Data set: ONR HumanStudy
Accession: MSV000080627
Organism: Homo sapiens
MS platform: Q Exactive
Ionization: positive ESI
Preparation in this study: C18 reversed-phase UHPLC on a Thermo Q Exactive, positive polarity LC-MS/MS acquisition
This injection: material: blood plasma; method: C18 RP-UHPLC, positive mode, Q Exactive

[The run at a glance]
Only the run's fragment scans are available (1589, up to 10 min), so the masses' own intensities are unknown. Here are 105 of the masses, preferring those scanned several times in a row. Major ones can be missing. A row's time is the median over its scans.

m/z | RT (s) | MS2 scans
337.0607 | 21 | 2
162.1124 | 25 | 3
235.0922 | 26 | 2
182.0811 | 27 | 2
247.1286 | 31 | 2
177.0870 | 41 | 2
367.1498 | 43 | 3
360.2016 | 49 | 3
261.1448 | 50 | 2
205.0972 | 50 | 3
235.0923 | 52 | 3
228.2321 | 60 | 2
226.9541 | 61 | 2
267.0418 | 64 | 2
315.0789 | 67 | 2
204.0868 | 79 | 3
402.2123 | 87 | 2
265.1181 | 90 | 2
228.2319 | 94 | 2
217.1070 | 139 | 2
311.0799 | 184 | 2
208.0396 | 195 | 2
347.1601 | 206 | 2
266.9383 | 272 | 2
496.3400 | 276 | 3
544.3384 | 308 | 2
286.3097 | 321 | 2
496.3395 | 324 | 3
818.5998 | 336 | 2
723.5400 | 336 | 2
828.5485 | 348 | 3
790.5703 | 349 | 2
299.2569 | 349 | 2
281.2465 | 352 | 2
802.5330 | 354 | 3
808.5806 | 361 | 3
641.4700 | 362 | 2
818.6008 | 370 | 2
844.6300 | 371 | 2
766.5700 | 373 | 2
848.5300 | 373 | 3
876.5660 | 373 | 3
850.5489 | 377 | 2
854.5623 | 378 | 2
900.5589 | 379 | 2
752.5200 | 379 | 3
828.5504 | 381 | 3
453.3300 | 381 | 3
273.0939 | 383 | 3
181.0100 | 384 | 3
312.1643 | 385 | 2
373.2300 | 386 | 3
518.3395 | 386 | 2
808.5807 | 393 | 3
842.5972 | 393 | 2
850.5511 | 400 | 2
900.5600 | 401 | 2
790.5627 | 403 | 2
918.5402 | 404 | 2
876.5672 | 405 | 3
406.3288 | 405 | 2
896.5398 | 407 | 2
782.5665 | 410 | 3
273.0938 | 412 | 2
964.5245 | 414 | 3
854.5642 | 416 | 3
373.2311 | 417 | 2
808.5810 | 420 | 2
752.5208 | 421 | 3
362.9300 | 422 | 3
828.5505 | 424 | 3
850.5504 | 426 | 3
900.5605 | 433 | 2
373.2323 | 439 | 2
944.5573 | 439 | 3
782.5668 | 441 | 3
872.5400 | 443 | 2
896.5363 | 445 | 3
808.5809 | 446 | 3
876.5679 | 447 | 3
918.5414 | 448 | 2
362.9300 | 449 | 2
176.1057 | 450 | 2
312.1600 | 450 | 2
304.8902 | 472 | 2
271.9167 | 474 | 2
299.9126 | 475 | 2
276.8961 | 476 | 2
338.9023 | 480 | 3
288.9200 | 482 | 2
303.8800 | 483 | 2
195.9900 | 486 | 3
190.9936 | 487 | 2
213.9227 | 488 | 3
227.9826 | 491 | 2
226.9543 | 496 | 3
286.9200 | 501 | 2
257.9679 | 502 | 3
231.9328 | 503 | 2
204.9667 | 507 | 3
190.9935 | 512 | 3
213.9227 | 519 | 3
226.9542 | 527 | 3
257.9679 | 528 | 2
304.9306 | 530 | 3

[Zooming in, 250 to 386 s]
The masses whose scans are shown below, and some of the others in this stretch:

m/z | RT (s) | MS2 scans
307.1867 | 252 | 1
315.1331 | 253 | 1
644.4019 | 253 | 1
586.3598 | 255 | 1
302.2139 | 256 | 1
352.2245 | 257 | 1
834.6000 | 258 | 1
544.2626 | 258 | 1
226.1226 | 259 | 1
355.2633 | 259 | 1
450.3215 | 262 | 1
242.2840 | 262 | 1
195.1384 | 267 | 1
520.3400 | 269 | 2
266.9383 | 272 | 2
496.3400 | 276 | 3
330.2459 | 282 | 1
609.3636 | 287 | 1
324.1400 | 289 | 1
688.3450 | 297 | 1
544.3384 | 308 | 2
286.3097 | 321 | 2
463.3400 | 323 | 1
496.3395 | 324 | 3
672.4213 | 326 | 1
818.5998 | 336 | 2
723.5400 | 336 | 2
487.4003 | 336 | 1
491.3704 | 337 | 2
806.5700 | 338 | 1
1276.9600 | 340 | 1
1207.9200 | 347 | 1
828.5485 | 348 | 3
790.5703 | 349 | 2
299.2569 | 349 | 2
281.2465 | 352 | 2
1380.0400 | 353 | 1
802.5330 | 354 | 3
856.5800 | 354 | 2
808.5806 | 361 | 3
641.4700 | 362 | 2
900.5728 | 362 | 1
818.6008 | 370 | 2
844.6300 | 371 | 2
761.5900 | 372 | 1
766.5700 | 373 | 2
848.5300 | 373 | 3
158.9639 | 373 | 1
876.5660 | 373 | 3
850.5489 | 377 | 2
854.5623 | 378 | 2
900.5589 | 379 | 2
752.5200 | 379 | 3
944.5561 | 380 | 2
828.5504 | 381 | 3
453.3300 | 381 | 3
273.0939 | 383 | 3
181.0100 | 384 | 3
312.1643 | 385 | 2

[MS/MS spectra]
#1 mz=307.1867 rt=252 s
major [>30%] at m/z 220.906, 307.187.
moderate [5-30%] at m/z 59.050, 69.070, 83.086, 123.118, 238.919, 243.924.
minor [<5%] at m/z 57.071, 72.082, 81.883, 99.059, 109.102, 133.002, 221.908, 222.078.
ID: Low-mass fragments fit 123.118 C9H15+, 109.102 C8H13+, 83.086 C6H11+, 72.082 C4H10N+, 69.070 C5H9+, 59.050 C3H7O+, 57.071 C4H9+. No confident formula. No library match.

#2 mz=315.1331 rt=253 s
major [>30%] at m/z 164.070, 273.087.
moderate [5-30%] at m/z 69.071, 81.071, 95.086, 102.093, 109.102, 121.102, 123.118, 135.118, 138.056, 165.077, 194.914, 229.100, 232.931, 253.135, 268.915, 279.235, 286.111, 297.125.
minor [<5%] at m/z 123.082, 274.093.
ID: C17H19N2O4+; most likely C17H18N2O4 as [M+H]+. No structure assigned. This scan alone may not settle the call. (p = 0.70).
Peak formulas, by exact mass: m/z 69.071 C5H9+; m/z 81.071 C6H9+; m/z 95.086 C7H11+; m/z 109.102 C8H13+; m/z 121.102 C9H13+; m/z 135.118 C10H15+; m/z 164.070 C9H10NO2+; m/z 273.087 C14H13N2O4+

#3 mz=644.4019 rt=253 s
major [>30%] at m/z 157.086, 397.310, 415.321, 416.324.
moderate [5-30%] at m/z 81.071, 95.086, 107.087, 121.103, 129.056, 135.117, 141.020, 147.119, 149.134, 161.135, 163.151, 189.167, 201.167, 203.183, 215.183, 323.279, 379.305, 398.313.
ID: Ion formula probably C33H58NO11+. Another ion of the same compound would help confirm this. (p = 0.69).
Peak formulas, by exact mass: m/z 81.071 C6H9+; m/z 95.086 C7H11+; m/z 135.117 C10H15+; m/z 157.086 C8H13O3+; m/z 379.305 C20H43O6+; m/z 415.321 C27H43O3+

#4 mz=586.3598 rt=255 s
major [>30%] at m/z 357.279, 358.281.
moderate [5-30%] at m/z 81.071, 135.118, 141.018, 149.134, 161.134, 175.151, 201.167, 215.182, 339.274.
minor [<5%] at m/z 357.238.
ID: [M+NH4]+ of C30H48O10; a weak lead is chenodeoxycholoyl-24-O-(beta-glucuronate), CC(CCC(=O)OC1OC(C(=O)O)C(O)C(O)C1O)C1CCC2C3C(O)CC4CC(O)CCC4(C)C3CCC12C or something close to it. This scan alone may not settle the call. (p = 0.51).
Peak formulas, by exact mass: m/z 81.071 C6H9+; m/z 141.018 C6H5O4+; m/z 357.279 C24H37O2+
Chance of each structure for C30H48O10 [M+NH4]+: chenodeoxycholoyl-24-O-(beta-glucuronate), CC(CCC(=O)OC1OC(C(=O)O)C(O)C(O)C1O)C1CCC2C3C(O)CC4CC(O)CCC4(C)C3CCC12C: 21%; hyodeoxycholate 6-O-(beta-glucuronate), CC(CCC(=O)O)C1CCC2C3CC(OC4OC(C(=O)O)C(O)C(O)C4O)C4CC(O)CCC4(C)C3CCC12C: 8%; CC(CCC(=O)O)C1CCC2C3C(O)CC4CC(OC5OC(C(=O)O)C(O)C(O)C5O)CCC4(C)C3CCC12C: 6%; deoxycholic acid 3-glucuronide, CC(CCC(=O)O)C1CCC2C3CCC4CC(OC5OC(C(=O)O)C(O)C(O)C5O)CCC4(C)C3CC(O)C12C: 5%; deoxycholoyl-24-O-(beta-glucuronate), CC(CCC(=O)OC1OC(C(=O)O)C(O)C(O)C1O)C1CCC2C3CCC4CC(O)CCC4(C)C3CC(O)C12C: 4%; something else: 56%

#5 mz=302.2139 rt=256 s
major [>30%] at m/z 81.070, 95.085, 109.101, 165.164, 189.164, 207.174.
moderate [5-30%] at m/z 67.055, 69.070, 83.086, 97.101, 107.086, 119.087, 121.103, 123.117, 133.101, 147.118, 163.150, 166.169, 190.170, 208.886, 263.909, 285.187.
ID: Ion formula probably C16H32NO2S+. (p = 0.81).
Peak formulas, by exact mass: m/z 67.055 C5H7+; m/z 69.070 C5H9+; m/z 81.070 C6H9+; m/z 83.086 C6H11+; m/z 95.085 C7H11+; m/z 97.101 C7H13+; m/z 107.086 C8H11+; m/z 109.101 C8H13+; m/z 123.117 C9H15+; m/z 133.101 C10H13+; m/z 165.164 C12H21+; m/z 189.164 C14H21+; m/z 207.174 C14H23O+; m/z 285.187 C16H29O2S+

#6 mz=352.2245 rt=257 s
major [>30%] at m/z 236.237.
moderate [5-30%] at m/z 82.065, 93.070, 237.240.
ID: Composition C16H35NO5P+; not identified further. Some main peaks are unassigned, so the spectrum may be mixed.

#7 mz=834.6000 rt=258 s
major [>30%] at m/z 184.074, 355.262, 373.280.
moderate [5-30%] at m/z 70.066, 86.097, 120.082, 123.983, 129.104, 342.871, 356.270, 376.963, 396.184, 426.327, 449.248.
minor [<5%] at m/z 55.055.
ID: phosphatidylcholine; PC 40:6; C48H84NO8P; [M+H]+.
Peak formulas, by exact mass: m/z 55.055 C4H7+; m/z 70.066 C4H8N+; m/z 86.097 C5H12N+; m/z 184.074 C5H15NO4P+

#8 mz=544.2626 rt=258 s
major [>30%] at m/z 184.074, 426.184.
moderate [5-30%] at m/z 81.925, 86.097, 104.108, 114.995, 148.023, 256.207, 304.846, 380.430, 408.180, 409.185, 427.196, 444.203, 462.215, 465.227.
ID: Low-mass fragments fit 104.108 C5H14NO+, 86.097 C5H12N+. No confident formula. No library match.

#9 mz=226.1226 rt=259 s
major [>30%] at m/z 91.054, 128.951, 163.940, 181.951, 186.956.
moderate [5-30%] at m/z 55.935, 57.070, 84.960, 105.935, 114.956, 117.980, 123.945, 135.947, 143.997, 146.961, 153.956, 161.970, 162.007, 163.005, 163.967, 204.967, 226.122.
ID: Ion formula probably C15H16NO+. Some main peaks are unassigned, so the spectrum may be mixed.

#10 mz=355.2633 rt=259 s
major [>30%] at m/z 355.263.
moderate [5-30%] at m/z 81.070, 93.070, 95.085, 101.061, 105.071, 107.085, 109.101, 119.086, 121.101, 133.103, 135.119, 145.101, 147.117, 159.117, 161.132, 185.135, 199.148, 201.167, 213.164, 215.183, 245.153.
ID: Composition C24H35O2+; not identified further. (p = 1.00). Likely class: Steroids and steroid derivatives.
Peak formulas, by exact mass: m/z 81.070 C6H9+; m/z 93.070 C7H9+; m/z 95.085 C7H11+; m/z 107.085 C8H11+; m/z 109.101 C8H13+; m/z 119.086 C9H11+; m/z 121.101 C9H13+; m/z 145.101 C11H13+; m/z 147.117 C11H15+; m/z 159.117 C12H15+; m/z 161.132 C12H17+; m/z 199.148 C15H19+; m/z 213.164 C16H21+; m/z 245.153 C16H21O2+; m/z 355.263 C24H35O2+ precursor

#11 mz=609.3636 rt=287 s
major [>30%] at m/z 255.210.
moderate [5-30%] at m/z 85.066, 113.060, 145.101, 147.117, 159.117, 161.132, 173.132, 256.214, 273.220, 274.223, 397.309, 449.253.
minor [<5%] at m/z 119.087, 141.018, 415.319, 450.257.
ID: C33H53O10+; most likely C33H52O10 as [M+H]+. No structure assigned. (p = 0.97). Likely class: Steroids and steroid derivatives.
Peak formulas, by exact mass: m/z 85.066 C5H9O+; m/z 113.060 C6H9O2+; m/z 141.018 C6H5O4+; m/z 145.101 C11H13+; m/z 147.117 C11H15+; m/z 159.117 C12H15+; m/z 161.132 C12H17+; m/z 173.132 C13H17+; m/z 255.210 C19H27+; m/z 273.220 C19H29O+; m/z 397.309 C27H41O2+; m/z 415.319 C27H43O3+; m/z 449.253 C25H37O7+

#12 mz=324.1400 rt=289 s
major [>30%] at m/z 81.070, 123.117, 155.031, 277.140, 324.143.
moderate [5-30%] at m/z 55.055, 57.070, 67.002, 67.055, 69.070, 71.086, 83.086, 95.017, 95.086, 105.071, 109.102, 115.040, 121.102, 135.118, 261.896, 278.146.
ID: C14H23NNaO6+; most likely C14H23NO6 as [M+Na]+. No structure assigned. (p = 0.92). Likely class: Fatty Acyls.
Peak formulas, by exact mass: m/z 55.055 C4H7+; m/z 57.070 C4H9+; m/z 67.055 C5H7+; m/z 69.070 C5H9+; m/z 71.086 C5H11+; m/z 81.070 C6H9+; m/z 83.086 C6H11+; m/z 95.086 C7H11+; m/z 105.071 C8H9+; m/z 115.040 C5H7O3+; m/z 121.102 C9H13+; m/z 123.117 C9H15+; m/z 155.031 C5H8NaO4+; m/z 324.143 C14H23NNaO6+ precursor

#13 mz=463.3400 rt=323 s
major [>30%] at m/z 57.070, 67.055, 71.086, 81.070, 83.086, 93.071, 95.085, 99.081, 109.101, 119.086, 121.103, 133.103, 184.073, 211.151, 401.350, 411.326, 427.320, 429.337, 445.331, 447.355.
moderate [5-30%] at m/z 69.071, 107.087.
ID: Formula only (level 4): ion C28H47O5+; adduct uncertain.
Peak formulas, by exact mass: m/z 57.070 C4H9+; m/z 67.055 C5H7+; m/z 69.071 C5H9+; m/z 71.086 C5H11+; m/z 81.070 C6H9+; m/z 83.086 C6H11+; m/z 93.071 C7H9+; m/z 95.085 C7H11+; m/z 99.081 C6H11O+; m/z 109.101 C8H13+; m/z 119.086 C9H11+; m/z 427.320 C28H43O3+; m/z 445.331 C28H45O4+

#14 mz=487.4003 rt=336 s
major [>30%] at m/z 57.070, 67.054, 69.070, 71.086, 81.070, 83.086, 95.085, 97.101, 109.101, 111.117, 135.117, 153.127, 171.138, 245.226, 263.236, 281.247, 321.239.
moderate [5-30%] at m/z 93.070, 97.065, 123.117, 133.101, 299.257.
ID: C28H55O6+; most likely C28H54O6 as [M+H]+. No structure assigned. (p = 0.96). Likely class: Fatty Acyls.
Peak formulas, by exact mass: m/z 57.070 C4H9+; m/z 67.054 C5H7+; m/z 69.070 C5H9+; m/z 71.086 C5H11+; m/z 81.070 C6H9+; m/z 83.086 C6H11+; m/z 93.070 C7H9+; m/z 95.085 C7H11+; m/z 97.065 C6H9O+; m/z 97.101 C7H13+; m/z 109.101 C8H13+; m/z 111.117 C8H15+; m/z 123.117 C9H15+; m/z 133.101 C10H13+; m/z 135.117 C10H15+; m/z 153.127 C10H17O+; m/z 171.138 C10H19O2+; m/z 245.226 C18H29+; m/z 263.236 C18H31O+; m/z 281.247 C18H33O2+; m/z 299.257 C18H35O3+
Chance of each structure for C28H54O6 [M+H]+: CCCCCCCCC(O)C(CCCCCCCC(=O)O)OC(=O)CC(C)CCCC(C)(C)O: 14%; CCCCCCCCC(OC(=O)CC(C)CCCC(C)(C)O)C(O)CCCCCCCC(=O)O: 8%; something else: 78%

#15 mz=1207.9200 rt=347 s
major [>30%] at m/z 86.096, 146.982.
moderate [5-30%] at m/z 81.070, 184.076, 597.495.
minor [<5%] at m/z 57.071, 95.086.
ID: Low-mass fragments fit 86.096 C5H12N+, 81.070 C6H9+. No confident formula. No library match.

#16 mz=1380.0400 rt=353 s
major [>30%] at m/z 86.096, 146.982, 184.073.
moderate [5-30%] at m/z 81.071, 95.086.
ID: Low-mass fragments fit 95.086 C7H11+, 86.096 C5H12N+, 81.071 C6H9+. No confident formula. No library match.

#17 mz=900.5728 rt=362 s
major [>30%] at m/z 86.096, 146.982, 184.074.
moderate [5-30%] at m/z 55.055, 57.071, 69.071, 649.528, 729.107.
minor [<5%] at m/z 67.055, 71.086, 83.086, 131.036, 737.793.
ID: Ion formula probably C49H84NNaO10P+. Another ion of the same compound would help confirm this. (p = 0.84).
Peak formulas, by exact mass: m/z 55.055 C4H7+; m/z 57.071 C4H9+; m/z 67.055 C5H7+; m/z 69.071 C5H9+; m/z 71.086 C5H11+; m/z 83.086 C6H11+; m/z 86.096 C5H12N+; m/z 146.982 C2H5NaO4P+

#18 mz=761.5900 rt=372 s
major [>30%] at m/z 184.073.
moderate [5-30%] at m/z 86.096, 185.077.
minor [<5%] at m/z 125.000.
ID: Probably PC 34:1, C42H82NO8P, as [M+H]+. The selected precursor is its M+1 isotope peak. (p = 0.86)

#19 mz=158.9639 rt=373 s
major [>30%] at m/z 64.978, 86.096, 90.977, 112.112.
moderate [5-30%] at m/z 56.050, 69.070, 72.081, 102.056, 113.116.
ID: No confident formula. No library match.

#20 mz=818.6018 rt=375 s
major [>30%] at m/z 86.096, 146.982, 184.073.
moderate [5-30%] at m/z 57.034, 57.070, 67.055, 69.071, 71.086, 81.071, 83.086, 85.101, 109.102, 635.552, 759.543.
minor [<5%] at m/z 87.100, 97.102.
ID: Low-mass fragments fit 86.096 C5H12N+, 85.101 C6H13+, 83.086 C6H11+, 81.071 C6H9+, 71.086 C5H11+, 69.071 C5H9+, 67.055 C5H7+, 57.070 C4H9+, 57.034 C3H5O+. No confident formula. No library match.

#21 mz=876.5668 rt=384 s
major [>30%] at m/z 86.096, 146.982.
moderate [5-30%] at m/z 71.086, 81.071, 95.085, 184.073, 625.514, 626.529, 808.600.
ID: Low-mass fragments fit 95.085 C7H11+, 86.096 C5H12N+, 81.071 C6H9+, 71.086 C5H11+. No confident formula. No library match.

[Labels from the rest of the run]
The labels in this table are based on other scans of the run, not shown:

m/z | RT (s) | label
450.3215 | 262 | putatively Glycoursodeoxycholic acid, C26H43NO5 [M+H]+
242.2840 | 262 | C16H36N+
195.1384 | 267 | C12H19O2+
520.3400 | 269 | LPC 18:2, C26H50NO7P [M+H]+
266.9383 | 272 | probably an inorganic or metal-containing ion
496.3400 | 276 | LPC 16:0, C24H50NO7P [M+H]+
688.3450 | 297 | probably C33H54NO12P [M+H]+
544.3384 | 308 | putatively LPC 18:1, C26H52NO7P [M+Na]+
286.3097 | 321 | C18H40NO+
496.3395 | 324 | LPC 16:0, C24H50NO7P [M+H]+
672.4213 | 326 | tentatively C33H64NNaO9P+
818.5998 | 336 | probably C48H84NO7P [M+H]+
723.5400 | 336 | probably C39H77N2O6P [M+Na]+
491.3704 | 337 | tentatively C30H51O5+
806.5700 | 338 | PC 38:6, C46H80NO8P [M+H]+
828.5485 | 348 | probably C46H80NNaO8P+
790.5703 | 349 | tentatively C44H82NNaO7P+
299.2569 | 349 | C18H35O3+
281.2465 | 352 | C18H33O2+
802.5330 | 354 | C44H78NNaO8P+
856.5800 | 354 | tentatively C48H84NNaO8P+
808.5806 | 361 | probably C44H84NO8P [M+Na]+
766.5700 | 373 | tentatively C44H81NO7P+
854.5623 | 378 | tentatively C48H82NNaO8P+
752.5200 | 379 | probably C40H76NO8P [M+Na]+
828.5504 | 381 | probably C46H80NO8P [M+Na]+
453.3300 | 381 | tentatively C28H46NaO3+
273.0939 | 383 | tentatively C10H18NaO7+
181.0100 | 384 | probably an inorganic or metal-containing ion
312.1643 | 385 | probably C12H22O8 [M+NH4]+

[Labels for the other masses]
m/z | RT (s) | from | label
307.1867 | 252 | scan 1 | unlabelled
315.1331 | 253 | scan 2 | probably C17H18N2O4 [M+H]+
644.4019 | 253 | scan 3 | tentatively C33H58NO11+
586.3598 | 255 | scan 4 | tentatively chenodeoxycholoyl-24-O-(beta-glucuronate) or an isomer, C30H48O10 [M+NH4]+
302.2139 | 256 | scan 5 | tentatively C16H32NO2S+
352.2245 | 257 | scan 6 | probably C16H35NO5P+ (the spectrum may be mixed)
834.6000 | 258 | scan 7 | PC 40:6, C48H84NO8P [M+H]+
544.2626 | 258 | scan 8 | unlabelled
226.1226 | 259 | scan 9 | tentatively C15H16NO+ (the spectrum may be mixed)
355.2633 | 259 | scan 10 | C24H35O2+
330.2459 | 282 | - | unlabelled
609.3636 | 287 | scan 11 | probably C33H52O10 [M+H]+
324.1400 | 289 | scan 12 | probably C14H23NO6 [M+Na]+
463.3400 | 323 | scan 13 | C28H47O5+
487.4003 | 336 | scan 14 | probably C28H54O6 [M+H]+
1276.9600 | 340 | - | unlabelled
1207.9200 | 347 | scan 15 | unlabelled
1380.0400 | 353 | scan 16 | unlabelled
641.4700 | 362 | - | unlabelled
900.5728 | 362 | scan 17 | tentatively C49H84NNaO10P+
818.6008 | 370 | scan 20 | unlabelled
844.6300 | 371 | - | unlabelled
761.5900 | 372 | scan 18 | perhaps an isotope peak of C42H83NO8P+
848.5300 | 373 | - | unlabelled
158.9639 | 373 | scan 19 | unlabelled
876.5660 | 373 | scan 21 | unlabelled
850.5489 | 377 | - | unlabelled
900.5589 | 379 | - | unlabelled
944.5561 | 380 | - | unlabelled